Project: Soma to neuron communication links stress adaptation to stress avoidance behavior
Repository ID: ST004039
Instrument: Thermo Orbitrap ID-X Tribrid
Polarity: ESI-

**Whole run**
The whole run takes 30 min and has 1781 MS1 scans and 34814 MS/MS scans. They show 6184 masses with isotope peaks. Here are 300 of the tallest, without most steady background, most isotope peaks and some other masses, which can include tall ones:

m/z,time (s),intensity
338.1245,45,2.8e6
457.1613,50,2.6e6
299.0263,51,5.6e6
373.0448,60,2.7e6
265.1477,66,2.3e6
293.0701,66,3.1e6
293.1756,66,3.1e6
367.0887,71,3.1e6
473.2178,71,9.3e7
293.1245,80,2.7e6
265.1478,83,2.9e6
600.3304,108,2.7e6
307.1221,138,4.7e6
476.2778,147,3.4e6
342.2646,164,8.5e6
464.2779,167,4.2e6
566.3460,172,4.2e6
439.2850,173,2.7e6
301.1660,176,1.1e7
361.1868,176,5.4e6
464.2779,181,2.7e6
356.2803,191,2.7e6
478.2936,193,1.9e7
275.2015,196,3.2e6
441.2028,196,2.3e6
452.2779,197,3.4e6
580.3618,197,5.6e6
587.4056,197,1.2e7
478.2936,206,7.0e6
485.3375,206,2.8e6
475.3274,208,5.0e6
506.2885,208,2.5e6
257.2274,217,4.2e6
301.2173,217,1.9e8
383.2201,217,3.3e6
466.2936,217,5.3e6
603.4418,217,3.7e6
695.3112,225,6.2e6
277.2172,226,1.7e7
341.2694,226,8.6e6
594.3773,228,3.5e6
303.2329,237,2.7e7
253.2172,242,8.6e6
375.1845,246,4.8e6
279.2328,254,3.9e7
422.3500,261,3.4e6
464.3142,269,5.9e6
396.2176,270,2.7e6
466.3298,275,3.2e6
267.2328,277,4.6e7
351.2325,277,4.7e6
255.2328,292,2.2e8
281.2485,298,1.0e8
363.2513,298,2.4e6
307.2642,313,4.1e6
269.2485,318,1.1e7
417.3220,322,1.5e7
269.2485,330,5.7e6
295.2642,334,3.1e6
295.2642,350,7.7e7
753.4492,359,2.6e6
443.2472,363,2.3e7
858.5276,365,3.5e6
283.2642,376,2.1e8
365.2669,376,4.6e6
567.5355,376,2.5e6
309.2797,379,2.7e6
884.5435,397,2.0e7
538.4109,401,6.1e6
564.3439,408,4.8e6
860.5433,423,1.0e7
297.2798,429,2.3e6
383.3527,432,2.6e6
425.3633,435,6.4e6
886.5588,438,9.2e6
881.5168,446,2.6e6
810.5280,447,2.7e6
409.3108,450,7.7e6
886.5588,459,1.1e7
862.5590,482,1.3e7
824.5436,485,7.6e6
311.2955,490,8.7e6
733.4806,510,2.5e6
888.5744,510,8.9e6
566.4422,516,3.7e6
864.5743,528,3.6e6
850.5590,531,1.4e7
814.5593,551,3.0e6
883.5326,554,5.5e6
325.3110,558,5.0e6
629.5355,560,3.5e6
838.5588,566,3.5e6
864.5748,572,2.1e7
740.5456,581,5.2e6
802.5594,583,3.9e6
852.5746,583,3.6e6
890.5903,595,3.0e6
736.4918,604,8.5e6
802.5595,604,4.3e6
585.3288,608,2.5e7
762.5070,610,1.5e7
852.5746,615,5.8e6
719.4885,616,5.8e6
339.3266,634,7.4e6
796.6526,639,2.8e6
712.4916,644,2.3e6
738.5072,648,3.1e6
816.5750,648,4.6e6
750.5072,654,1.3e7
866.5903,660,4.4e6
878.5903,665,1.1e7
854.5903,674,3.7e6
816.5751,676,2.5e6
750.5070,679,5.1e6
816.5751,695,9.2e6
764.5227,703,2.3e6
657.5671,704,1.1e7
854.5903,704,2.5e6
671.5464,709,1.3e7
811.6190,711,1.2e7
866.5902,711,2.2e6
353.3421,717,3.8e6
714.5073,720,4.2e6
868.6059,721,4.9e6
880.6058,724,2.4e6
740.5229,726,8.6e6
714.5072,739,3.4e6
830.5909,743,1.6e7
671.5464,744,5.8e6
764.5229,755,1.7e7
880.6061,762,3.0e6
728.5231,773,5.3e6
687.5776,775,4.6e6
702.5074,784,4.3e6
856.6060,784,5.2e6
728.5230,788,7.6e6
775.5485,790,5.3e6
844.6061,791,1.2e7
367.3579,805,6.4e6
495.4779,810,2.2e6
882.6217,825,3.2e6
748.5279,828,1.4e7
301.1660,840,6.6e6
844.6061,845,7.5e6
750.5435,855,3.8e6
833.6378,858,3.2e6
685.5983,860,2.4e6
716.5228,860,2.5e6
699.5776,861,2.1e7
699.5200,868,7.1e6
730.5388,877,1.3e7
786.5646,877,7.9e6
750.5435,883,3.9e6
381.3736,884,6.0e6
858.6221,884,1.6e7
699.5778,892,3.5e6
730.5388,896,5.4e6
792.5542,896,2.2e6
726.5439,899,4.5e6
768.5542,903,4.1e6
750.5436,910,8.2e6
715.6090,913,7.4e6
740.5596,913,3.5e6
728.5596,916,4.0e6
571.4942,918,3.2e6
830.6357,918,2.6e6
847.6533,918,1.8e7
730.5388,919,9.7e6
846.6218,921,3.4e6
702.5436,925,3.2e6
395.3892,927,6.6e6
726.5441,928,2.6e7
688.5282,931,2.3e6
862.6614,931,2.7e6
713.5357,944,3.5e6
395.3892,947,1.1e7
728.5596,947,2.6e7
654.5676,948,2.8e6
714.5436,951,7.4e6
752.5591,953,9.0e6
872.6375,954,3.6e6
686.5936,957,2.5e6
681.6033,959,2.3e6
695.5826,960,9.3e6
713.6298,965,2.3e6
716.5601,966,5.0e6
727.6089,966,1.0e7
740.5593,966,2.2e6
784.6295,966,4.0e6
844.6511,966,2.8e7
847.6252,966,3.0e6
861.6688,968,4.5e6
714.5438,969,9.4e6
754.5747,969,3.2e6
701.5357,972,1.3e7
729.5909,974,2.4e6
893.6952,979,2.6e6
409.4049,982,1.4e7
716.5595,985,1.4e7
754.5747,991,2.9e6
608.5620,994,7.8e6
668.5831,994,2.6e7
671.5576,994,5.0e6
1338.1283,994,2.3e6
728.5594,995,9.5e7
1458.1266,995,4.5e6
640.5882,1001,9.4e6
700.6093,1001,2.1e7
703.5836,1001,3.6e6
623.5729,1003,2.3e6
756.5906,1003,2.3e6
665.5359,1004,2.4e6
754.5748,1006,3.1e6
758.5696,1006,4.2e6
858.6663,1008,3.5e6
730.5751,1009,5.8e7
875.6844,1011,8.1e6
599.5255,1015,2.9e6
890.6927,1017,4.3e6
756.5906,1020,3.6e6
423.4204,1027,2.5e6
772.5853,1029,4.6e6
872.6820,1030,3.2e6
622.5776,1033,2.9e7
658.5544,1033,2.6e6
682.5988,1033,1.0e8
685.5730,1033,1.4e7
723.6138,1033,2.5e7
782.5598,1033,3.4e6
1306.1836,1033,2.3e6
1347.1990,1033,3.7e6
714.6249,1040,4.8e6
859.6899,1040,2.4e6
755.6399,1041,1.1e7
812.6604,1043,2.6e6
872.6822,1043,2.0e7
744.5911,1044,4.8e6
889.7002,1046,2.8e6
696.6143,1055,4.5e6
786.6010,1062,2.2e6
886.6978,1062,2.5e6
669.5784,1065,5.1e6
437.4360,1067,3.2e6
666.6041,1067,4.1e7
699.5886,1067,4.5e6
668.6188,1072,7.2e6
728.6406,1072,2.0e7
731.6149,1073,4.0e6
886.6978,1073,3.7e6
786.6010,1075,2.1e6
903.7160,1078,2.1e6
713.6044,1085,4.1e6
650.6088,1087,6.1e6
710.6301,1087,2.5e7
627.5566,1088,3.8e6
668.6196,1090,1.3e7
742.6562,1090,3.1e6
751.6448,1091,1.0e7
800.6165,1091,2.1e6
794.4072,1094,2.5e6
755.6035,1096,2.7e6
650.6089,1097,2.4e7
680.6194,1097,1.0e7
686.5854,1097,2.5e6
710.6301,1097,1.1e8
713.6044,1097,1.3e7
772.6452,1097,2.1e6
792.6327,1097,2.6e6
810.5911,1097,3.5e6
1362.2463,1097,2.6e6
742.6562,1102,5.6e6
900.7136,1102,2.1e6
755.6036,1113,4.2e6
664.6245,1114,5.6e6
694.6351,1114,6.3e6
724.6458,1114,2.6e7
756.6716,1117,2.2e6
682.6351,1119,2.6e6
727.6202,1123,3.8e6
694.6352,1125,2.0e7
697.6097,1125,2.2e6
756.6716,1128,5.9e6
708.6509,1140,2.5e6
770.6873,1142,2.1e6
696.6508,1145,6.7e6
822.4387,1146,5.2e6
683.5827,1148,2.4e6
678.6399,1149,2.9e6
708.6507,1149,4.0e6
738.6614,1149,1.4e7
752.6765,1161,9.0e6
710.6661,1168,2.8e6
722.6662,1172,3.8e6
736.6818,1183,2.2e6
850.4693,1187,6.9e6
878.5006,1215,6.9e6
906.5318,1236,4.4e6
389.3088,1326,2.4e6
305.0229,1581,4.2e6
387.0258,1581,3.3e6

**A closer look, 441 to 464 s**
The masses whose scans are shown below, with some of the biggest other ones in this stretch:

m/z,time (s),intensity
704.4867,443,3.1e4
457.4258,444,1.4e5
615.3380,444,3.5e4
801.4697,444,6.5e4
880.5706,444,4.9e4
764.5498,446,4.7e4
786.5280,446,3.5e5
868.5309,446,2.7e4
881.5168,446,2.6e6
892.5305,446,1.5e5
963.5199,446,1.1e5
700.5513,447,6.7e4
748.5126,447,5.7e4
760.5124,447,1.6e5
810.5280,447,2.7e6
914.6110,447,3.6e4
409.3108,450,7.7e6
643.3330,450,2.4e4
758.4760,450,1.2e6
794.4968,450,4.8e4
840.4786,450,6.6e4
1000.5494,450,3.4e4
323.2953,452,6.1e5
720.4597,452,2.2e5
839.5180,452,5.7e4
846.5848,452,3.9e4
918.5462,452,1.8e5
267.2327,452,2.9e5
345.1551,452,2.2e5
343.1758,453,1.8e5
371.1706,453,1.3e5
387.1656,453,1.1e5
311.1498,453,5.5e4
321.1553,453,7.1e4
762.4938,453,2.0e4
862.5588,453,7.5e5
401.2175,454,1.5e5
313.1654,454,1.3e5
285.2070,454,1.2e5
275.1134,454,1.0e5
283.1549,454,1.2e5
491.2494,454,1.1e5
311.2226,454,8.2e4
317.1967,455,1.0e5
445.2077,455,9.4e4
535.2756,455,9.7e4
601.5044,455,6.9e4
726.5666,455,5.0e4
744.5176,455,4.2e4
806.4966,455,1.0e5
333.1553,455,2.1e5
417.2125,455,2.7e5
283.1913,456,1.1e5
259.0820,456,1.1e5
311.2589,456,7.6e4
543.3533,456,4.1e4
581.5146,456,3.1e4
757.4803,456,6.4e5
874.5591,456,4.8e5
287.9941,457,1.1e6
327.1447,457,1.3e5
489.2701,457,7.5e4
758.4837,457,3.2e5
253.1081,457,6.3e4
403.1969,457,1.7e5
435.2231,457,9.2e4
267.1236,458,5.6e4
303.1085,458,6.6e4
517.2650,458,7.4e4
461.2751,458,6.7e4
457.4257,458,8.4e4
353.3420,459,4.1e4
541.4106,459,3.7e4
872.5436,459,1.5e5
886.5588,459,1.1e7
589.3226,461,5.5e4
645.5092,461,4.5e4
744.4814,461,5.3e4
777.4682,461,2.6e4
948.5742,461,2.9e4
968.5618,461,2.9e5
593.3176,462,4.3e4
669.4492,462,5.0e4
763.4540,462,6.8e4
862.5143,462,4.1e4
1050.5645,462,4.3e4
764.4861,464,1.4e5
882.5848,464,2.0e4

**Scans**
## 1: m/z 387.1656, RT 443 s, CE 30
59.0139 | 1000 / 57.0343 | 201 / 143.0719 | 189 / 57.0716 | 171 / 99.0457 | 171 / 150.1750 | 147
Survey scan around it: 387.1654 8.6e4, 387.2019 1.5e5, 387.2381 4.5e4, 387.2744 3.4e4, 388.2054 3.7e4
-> Ion formula C18H27O9-; adduct and structure open.
Peak assignments:
143.0719 C7H11O3-
99.0457 C5H7O2-
59.0139 C2H3O2-
57.0716 C4H9-
57.0343 C3H5O-

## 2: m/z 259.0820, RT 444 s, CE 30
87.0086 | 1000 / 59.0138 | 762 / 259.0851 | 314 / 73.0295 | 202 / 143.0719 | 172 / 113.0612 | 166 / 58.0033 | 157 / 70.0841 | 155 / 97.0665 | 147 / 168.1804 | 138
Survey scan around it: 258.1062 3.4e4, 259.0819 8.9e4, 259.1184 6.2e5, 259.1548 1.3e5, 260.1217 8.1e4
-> Ion formula C11H15O7-; adduct and structure open.
Peak assignments:
259.0851 precursor
143.0719 C7H11O3-
113.0612 C6H9O2-
97.0665 C6H9O-
87.0086 C3H3O3-
73.0295 C3H5O2-
59.0138 C2H3O2-

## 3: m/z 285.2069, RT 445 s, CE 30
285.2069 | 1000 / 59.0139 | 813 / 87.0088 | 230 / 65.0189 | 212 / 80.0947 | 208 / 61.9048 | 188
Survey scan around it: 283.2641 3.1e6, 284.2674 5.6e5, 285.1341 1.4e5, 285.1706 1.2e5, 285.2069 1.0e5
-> Ion C16H29O4-, likely [M-H]- of C16H30O4; structure open. The spectrum may be mixed.
Peak assignments:
285.2069 precursor
87.0088 C3H3O3-
59.0139 C2H3O2-

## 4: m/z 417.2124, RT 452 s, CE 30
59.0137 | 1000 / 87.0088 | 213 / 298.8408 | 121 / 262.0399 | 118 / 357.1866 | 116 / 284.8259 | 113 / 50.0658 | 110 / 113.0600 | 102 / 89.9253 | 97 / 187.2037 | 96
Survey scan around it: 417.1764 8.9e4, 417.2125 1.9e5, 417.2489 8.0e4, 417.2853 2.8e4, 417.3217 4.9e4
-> Ion formula C20H33O9-; adduct and structure open. This scan alone may not settle the call. The spectrum may be mixed.
Peak assignments:
113.0600 C6H9O2-
87.0088 C3H3O3-
59.0137 C2H3O2-

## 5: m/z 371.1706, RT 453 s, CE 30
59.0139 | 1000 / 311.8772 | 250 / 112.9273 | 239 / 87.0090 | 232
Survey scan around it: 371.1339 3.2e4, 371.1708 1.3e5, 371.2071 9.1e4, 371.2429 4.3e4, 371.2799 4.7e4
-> Ion formula C18H27O8-; adduct and structure open.
Peak assignments:
87.0090 C3H3O3-
59.0139 C2H3O2-

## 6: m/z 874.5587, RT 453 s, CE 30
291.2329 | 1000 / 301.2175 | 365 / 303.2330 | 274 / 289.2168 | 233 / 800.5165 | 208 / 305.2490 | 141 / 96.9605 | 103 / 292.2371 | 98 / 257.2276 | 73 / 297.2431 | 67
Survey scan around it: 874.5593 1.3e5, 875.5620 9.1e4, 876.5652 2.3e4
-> Ion C49H81NO10P-, likely [M+CH3COO]- of C47H78NO8P; structure open.
Peak assignments:
305.2490 C20H33O2-
303.2330 C20H31O2-
301.2175 C20H29O2-
297.2431 C18H33O3-
291.2329 C19H31O2-
289.2168 C19H29O2-
257.2276 C19H29-

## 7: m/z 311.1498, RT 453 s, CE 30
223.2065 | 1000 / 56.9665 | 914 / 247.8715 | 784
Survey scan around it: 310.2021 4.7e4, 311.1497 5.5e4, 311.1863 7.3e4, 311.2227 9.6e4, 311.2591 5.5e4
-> Tentative composition C16H23O6-. This ion alone may not settle the call. The spectrum may be mixed.

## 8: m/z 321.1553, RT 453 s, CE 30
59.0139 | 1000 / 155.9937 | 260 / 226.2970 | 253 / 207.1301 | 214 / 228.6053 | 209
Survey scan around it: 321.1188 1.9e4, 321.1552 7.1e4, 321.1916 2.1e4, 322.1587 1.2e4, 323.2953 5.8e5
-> Tentative composition C14H25O8-.
Peak assignments:
59.0139 C2H3O2-

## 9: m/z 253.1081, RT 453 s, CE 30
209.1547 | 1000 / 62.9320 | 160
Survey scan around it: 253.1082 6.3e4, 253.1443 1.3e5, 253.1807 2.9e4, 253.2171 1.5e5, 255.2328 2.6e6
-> Tentative composition C13H17O5-. This ion alone may not settle the call. The spectrum may be mixed.

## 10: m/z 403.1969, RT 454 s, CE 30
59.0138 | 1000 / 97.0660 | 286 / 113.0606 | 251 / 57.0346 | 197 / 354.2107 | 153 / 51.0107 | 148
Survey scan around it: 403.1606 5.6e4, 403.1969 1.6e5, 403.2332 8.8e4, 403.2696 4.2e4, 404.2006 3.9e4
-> Ion formula C19H31O9-; adduct and structure open.
Peak assignments:
113.0606 C6H9O2-
97.0660 C6H9O-
59.0138 C2H3O2-
57.0346 C3H5O-

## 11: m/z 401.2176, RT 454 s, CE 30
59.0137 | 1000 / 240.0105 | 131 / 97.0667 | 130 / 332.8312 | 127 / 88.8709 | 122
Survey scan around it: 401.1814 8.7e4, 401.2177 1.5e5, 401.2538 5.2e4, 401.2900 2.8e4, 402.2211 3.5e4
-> Ion formula C20H33O8-; adduct and structure open.
Peak assignments:
97.0667 C6H9O-
59.0137 C2H3O2-

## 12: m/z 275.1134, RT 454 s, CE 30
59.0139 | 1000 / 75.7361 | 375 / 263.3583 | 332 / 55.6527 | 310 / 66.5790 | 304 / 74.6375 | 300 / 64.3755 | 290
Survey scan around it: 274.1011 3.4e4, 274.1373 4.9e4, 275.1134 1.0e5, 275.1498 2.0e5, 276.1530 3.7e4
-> Ion formula C12H19O7-; adduct and structure open. This scan alone may not settle the call. The spectrum may be mixed.

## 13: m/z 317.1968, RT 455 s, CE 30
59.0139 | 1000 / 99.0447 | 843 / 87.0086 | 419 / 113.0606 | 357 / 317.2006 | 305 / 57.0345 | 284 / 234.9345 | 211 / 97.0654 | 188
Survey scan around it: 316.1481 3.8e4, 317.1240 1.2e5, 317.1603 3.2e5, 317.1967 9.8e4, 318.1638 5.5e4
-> Ion formula C16H29O6-; adduct and structure open.
Peak assignments:
317.2006 precursor
113.0606 C6H9O2-
99.0447 C5H7O2-
97.0654 C6H9O-
87.0086 C3H3O3-
59.0139 C2H3O2-
57.0345 C3H5O-

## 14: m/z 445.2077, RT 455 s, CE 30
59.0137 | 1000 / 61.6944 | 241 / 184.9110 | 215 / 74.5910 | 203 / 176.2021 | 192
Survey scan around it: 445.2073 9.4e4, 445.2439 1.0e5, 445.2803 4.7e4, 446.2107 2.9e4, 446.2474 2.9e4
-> Tentative composition C21H33O10-. This scan alone may not settle the call. The spectrum may be mixed.
Peak assignments:
59.0137 C2H3O2-

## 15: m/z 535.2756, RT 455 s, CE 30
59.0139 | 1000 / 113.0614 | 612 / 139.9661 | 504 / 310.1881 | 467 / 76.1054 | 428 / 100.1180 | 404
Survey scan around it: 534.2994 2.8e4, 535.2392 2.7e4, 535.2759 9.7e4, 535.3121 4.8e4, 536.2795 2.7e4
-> Tentative composition C25H43O12-. This ion alone may not settle the call. Some main peaks are unassigned, so the spectrum may be mixed. The spectrum may be mixed.

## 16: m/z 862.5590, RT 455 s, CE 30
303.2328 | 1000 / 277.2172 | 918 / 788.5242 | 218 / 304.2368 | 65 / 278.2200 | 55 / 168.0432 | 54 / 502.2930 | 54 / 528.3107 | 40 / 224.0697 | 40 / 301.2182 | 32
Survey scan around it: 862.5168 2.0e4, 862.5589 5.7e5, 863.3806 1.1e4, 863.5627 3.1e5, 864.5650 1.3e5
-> phosphatidylcholine; PC 18:3_20:4; C46H78NO8P; [M+CH3COO]-.
Peak assignments:
788.5242 C45H75NO8P- loss of C3H6O2
528.3107 C27H47NO7P-
502.2930 C25H45NO7P-
303.2328 C20H31O2-
277.2172 C18H29O2-
168.0432 C4H11NO4P-

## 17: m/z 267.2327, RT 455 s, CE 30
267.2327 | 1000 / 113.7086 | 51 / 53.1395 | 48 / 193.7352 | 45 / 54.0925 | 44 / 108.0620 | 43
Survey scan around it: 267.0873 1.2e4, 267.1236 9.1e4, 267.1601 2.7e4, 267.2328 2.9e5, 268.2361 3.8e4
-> Ion formula C17H31O2-; adduct and structure open. This scan alone may not settle the call.

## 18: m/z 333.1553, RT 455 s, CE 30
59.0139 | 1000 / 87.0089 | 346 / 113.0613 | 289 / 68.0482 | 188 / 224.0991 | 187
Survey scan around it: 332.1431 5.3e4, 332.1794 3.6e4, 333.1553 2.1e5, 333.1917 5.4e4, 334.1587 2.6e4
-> Ion formula C15H25O8-; adduct and structure open.
Peak assignments:
113.0613 C6H9O2-
87.0089 C3H3O3-
59.0139 C2H3O2-

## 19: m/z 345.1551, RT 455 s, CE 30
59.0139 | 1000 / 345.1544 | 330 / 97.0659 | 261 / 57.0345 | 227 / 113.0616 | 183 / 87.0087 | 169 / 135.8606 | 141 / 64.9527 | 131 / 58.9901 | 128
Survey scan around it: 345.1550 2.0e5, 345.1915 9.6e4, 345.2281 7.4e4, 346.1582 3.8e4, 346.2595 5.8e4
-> Ion formula C16H25O8-; adduct and structure open.
Peak assignments:
345.1544 precursor
113.0616 C6H9O2-
97.0659 C6H9O-
87.0087 C3H3O3-
59.0139 C2H3O2-
57.0345 C3H5O-

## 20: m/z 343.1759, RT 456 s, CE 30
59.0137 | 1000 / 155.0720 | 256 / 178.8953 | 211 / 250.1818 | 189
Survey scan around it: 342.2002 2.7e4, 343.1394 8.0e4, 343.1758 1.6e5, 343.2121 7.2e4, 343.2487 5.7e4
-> Ion formula C17H27O7-; adduct and structure open.
Peak assignments:
155.0720 C8H11O3-
59.0137 C2H3O2-

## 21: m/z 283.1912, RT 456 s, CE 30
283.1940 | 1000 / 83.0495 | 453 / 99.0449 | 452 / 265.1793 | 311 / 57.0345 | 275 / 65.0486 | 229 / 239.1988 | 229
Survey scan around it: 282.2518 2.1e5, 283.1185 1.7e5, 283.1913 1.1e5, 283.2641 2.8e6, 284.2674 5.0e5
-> Ion formula C16H27O4-; adduct and structure open.
Peak assignments:
283.1940 precursor
99.0449 C5H7O2-
83.0495 C5H7O-
57.0345 C3H5O-

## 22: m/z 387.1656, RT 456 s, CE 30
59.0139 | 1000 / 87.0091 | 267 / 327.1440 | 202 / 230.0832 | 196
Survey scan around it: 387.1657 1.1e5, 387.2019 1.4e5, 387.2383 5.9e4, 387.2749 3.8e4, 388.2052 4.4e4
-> Ion formula C18H27O9-; adduct and structure open.
Peak assignments:
327.1440 C16H23O7- loss of C2H4O2
87.0091 C3H3O3-
59.0139 C2H3O2-

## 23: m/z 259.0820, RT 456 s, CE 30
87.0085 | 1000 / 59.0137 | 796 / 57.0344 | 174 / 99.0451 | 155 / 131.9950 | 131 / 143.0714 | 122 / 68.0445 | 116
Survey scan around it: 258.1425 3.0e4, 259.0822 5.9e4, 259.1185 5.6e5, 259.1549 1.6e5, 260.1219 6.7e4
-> Ion formula C11H15O7-; adduct and structure open.
Peak assignments:
143.0714 C7H11O3-
99.0451 C5H7O2-
87.0085 C3H3O3-
59.0137 C2H3O2-
57.0344 C3H5O-

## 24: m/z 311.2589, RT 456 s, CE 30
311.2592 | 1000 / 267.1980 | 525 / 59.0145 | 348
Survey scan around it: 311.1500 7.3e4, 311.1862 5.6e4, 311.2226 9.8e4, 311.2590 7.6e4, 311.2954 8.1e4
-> Ion formula C19H35O3-; adduct and structure open. This scan alone may not settle the call. The spectrum may be mixed.

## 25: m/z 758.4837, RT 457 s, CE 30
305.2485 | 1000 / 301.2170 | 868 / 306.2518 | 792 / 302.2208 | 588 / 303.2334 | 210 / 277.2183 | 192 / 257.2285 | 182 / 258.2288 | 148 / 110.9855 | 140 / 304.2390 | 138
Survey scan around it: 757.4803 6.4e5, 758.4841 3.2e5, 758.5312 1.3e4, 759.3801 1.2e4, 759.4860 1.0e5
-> Ion C44H70O8P-, likely [M-H]- of C44H71O8P; structure open. The selected precursor is its M+1 isotope peak.

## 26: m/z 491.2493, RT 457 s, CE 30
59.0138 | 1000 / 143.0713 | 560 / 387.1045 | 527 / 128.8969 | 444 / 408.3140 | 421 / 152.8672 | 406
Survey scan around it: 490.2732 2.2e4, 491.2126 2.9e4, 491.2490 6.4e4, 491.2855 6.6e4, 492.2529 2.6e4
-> Tentative composition C23H39O11-. This ion alone may not settle the call. Some main peaks are unassigned, so the spectrum may be mixed. The spectrum may be mixed.

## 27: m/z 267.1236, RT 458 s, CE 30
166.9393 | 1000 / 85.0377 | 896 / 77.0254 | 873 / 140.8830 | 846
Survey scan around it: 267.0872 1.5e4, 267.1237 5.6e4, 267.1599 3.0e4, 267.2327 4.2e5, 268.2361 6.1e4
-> Tentative composition C14H19O5-. This ion alone may not settle the call. The spectrum may be mixed.

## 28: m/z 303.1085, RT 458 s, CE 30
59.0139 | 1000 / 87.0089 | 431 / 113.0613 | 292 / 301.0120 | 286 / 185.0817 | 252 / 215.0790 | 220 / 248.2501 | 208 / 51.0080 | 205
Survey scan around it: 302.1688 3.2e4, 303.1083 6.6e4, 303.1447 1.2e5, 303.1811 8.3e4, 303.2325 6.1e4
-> Tentative composition C13H19O8-. The spectrum may be mixed.
Peak assignments:
185.0817 C9H13O4-
113.0613 C6H9O2-
87.0089 C3H3O3-
59.0139 C2H3O2-

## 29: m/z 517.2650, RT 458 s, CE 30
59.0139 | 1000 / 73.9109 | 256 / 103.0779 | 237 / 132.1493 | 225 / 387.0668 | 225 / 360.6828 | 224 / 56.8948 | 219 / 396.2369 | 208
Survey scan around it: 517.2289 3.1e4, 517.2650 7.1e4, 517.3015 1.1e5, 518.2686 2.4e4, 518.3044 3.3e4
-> Tentative composition C25H41O11-. This ion alone may not settle the call. The spectrum may be mixed.

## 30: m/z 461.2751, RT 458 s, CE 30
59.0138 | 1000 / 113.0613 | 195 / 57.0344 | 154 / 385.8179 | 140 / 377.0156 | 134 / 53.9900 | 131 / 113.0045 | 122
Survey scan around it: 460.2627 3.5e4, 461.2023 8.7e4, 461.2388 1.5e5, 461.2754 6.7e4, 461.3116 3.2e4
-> Candidate ion formulas, none certain: C23H41O9- 0.73. Under C23H41O9-: assigned ions: 113.0613 C6H9O2-, 59.0138 C2H3O2-, 57.0344 C3H5O-. The spectrum may be mixed.

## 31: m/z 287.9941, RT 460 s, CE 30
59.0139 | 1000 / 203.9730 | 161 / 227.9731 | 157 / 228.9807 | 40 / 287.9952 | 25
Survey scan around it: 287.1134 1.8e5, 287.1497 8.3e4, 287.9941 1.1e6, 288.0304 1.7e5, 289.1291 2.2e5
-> Candidate ion formulas, none certain: C8H8N3O5P2- 0.64. Top candidate: [M-H]- of C8H9N3O5P2. Under C8H8N3O5P2-: peaks explained: 227.9731 C6H4N3O3P2-, 203.9730 C4H4N3O3P2-, 59.0139 C2H3O2-. Losses from the precursor: C2H4O2 to 227.9731.

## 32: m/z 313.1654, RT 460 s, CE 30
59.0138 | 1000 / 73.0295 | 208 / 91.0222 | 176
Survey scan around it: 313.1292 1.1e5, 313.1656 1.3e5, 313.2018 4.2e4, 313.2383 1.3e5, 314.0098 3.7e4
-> Tentative composition C16H25O6-. This scan alone may not settle the call. The spectrum may be mixed.
Peak assignments:
73.0295 C3H5O2-
59.0138 C2H3O2-

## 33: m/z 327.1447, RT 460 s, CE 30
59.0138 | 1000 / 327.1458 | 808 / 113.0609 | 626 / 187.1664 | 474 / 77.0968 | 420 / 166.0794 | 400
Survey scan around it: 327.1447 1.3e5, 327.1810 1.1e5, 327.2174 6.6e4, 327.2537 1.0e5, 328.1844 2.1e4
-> Tentative composition C16H23O7-. This scan alone may not settle the call. The spectrum may be mixed.
Peak assignments:
327.1458 precursor
166.0794 C13H10-•
113.0609 C6H9O2-
59.0138 C2H3O2-

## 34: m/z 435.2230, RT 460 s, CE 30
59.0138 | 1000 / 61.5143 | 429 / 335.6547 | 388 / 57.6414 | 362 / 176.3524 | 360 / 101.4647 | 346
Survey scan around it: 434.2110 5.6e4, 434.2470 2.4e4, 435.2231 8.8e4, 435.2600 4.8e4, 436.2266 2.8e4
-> Ion formula C20H35O10-; adduct and structure open. This scan alone may not settle the call. Some main peaks are unassigned, so the spectrum may be mixed.

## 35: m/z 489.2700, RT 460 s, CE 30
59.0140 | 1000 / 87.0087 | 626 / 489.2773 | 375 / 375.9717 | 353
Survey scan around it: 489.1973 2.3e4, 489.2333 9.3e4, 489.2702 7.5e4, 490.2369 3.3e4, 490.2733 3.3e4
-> Tentative composition C24H41O10-. This scan alone may not settle the call. The spectrum may be mixed.
Peak assignments:
87.0087 C3H3O3-
59.0140 C2H3O2-

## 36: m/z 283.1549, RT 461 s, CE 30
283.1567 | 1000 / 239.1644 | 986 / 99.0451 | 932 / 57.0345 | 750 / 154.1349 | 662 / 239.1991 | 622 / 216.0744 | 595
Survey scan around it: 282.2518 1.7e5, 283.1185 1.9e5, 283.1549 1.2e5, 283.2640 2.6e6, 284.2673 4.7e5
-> Ion C15H23O5-, likely [M-H]- of C15H24O5; structure open. This scan alone may not settle the call. The spectrum may be mixed.
Peak assignments:
283.1567 precursor
239.1644 C14H23O3- loss of CO2
99.0451 C5H7O2-
57.0345 C3H5O-

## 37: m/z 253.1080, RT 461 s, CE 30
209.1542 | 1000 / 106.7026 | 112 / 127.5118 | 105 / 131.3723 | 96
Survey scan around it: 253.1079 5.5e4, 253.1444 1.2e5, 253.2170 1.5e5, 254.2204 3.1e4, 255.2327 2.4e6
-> Tentative composition C13H17O5-. This ion alone may not settle the call. The spectrum may be mixed.

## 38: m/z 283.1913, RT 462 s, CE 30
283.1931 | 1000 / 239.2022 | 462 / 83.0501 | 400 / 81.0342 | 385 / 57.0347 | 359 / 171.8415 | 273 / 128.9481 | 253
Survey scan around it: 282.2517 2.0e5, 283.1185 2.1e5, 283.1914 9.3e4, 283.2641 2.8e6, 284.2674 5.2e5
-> Ion formula C16H27O4-; adduct and structure open.
Peak assignments:
283.1931 precursor
239.2022 C15H27O2- loss of CO2
83.0501 C5H7O-
81.0342 C5H5O-
57.0347 C3H5O-

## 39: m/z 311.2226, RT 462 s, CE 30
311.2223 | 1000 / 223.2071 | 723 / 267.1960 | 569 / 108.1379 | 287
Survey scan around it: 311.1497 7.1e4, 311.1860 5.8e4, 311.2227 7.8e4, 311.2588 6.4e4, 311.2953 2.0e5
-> Ion formula C18H31O4-; adduct and structure open.
Peak assignments:
311.2223 precursor
267.1960 C16H27O3- loss of C2H4O
223.2071 C15H27O- loss of C3H4O3

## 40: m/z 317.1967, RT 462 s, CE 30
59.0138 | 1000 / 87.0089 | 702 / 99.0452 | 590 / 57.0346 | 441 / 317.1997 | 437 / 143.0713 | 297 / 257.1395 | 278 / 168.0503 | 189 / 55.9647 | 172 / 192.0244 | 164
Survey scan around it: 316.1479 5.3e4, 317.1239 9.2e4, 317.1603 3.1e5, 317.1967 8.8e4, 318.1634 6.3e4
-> Ion formula C16H29O6-; adduct and structure open.
Peak assignments:
317.1997 precursor
257.1395 C13H21O5- loss of C3H8O
143.0713 C7H11O3-
99.0452 C5H7O2-
87.0089 C3H3O3-
59.0138 C2H3O2-
57.0346 C3H5O-

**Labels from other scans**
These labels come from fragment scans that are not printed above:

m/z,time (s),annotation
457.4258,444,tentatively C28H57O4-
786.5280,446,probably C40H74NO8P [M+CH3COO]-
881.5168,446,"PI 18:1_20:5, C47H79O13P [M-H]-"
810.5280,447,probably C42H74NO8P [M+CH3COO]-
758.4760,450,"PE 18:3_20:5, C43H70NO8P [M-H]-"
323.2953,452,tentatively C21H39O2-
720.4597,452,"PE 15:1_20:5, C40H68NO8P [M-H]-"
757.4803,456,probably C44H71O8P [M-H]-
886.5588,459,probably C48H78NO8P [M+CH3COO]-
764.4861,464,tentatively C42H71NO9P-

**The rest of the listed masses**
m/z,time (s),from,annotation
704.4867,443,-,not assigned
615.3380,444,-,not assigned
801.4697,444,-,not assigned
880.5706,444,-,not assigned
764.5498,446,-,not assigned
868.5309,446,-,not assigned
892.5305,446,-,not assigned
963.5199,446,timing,probably [M-H+CH3COONa]- of the molecule that gives 881.5168 (PI 18:1_20:5)
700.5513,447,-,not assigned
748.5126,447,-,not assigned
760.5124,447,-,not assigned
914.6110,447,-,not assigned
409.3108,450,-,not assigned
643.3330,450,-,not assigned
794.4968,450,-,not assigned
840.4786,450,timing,probably [M-H+CH3COONa]- of the molecule that gives 758.4760 (PE 18:3_20:5)
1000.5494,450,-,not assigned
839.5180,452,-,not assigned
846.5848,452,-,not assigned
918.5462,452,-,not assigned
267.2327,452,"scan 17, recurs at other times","probably C17H31O2- (perhaps background, or a peak's tail)"
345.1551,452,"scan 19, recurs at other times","C16H25O8- (perhaps background, or a peak's tail)"
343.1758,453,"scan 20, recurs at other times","C17H27O7- (perhaps background, or a peak's tail)"
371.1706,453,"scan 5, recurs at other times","C18H27O8- (perhaps background, or a peak's tail)"
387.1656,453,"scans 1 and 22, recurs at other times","C18H27O9- (perhaps background, or a peak's tail)"
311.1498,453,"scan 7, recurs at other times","tentatively C16H23O6- (the spectrum may be mixed) (perhaps background, or a peak's tail)"
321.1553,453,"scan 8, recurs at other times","tentatively C14H25O8- (perhaps background, or a peak's tail)"
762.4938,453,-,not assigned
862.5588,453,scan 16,"PC 18:3_20:4, C46H78NO8P [M+CH3COO]-"
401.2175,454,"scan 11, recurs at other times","C20H33O8- (perhaps background, or a peak's tail)"
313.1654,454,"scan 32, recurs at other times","tentatively C16H25O6- (the spectrum may be mixed) (perhaps background, or a peak's tail)"
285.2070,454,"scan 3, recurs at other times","probably C16H30O4 [M-H]- (the spectrum may be mixed) (perhaps background, or a peak's tail)"
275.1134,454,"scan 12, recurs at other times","probably C12H19O7- (the spectrum may be mixed) (perhaps background, or a peak's tail)"
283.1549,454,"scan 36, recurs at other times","probably C15H24O5 [M-H]- (the spectrum may be mixed) (perhaps background, or a peak's tail)"
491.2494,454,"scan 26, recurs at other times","tentatively C23H39O11- (the spectrum may be mixed) (perhaps background, or a peak's tail)"
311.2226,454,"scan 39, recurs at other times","C18H31O4- (perhaps background, or a peak's tail)"
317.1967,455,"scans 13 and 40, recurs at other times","C16H29O6- (perhaps background, or a peak's tail)"
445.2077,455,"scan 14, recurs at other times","tentatively C21H33O10- (the spectrum may be mixed) (perhaps background, or a peak's tail)"
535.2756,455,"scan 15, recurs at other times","tentatively C25H43O12- (the spectrum may be mixed) (perhaps background, or a peak's tail)"
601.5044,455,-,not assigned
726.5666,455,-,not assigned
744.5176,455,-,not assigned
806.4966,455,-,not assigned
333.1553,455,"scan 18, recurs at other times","C15H25O8- (perhaps background, or a peak's tail)"
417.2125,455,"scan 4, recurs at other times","probably C20H33O9- (the spectrum may be mixed) (perhaps background, or a peak's tail)"
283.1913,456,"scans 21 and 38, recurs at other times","C16H27O4- (perhaps background, or a peak's tail)"
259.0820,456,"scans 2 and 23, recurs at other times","C11H15O7- (perhaps background, or a peak's tail)"
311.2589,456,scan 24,probably C19H35O3- (the spectrum may be mixed)
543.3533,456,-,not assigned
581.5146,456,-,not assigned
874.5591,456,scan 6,probably C47H78NO8P [M+CH3COO]-
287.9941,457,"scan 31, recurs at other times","not assigned (perhaps background, or a peak's tail)"
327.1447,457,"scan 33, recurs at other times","tentatively C16H23O7- (the spectrum may be mixed) (perhaps background, or a peak's tail)"
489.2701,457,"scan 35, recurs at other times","tentatively C24H41O10- (the spectrum may be mixed) (perhaps background, or a peak's tail)"
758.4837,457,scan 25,perhaps an isotope peak of C44H70O8P-
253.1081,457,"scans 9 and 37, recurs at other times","tentatively C13H17O5- (the spectrum may be mixed) (perhaps background, or a peak's tail)"
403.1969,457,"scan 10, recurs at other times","C19H31O9- (perhaps background, or a peak's tail)"
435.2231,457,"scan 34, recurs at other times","probably C20H35O10- (the spectrum may be mixed) (perhaps background, or a peak's tail)"
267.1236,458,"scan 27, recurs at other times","tentatively C14H19O5- (the spectrum may be mixed) (perhaps background, or a peak's tail)"
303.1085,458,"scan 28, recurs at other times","tentatively C13H19O8- (the spectrum may be mixed) (perhaps background, or a peak's tail)"
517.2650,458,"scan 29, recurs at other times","tentatively C25H41O11- (the spectrum may be mixed) (perhaps background, or a peak's tail)"
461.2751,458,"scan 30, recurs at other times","not assigned (perhaps background, or a peak's tail)"
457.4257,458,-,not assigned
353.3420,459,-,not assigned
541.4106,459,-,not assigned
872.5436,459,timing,probably [M+HCOO]- of the molecule that gives 886.5588 (C48H78NO8P)
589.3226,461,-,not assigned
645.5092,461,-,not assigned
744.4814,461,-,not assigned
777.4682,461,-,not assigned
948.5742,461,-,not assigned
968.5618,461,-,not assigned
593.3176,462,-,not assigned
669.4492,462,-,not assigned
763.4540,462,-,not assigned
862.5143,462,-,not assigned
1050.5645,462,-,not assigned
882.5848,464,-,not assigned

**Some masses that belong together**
- At 446 s, 2 masses probably come from one molecule, PI 18:1_20:5 (C47H79O13P): 881.5168 [M-H]- and 963.5199 [M-H+CH3COONa]-.
- At 450 s, 2 masses probably come from one molecule, PE 18:3_20:5 (C43H70NO8P): 758.4760 [M-H]- and 840.4786 [M-H+CH3COONa]-.
- At 459 s, 2 masses probably come from one molecule, C48H78NO8P: 886.5588 [M+CH3COO]- and 872.5436 [M+HCOO]-.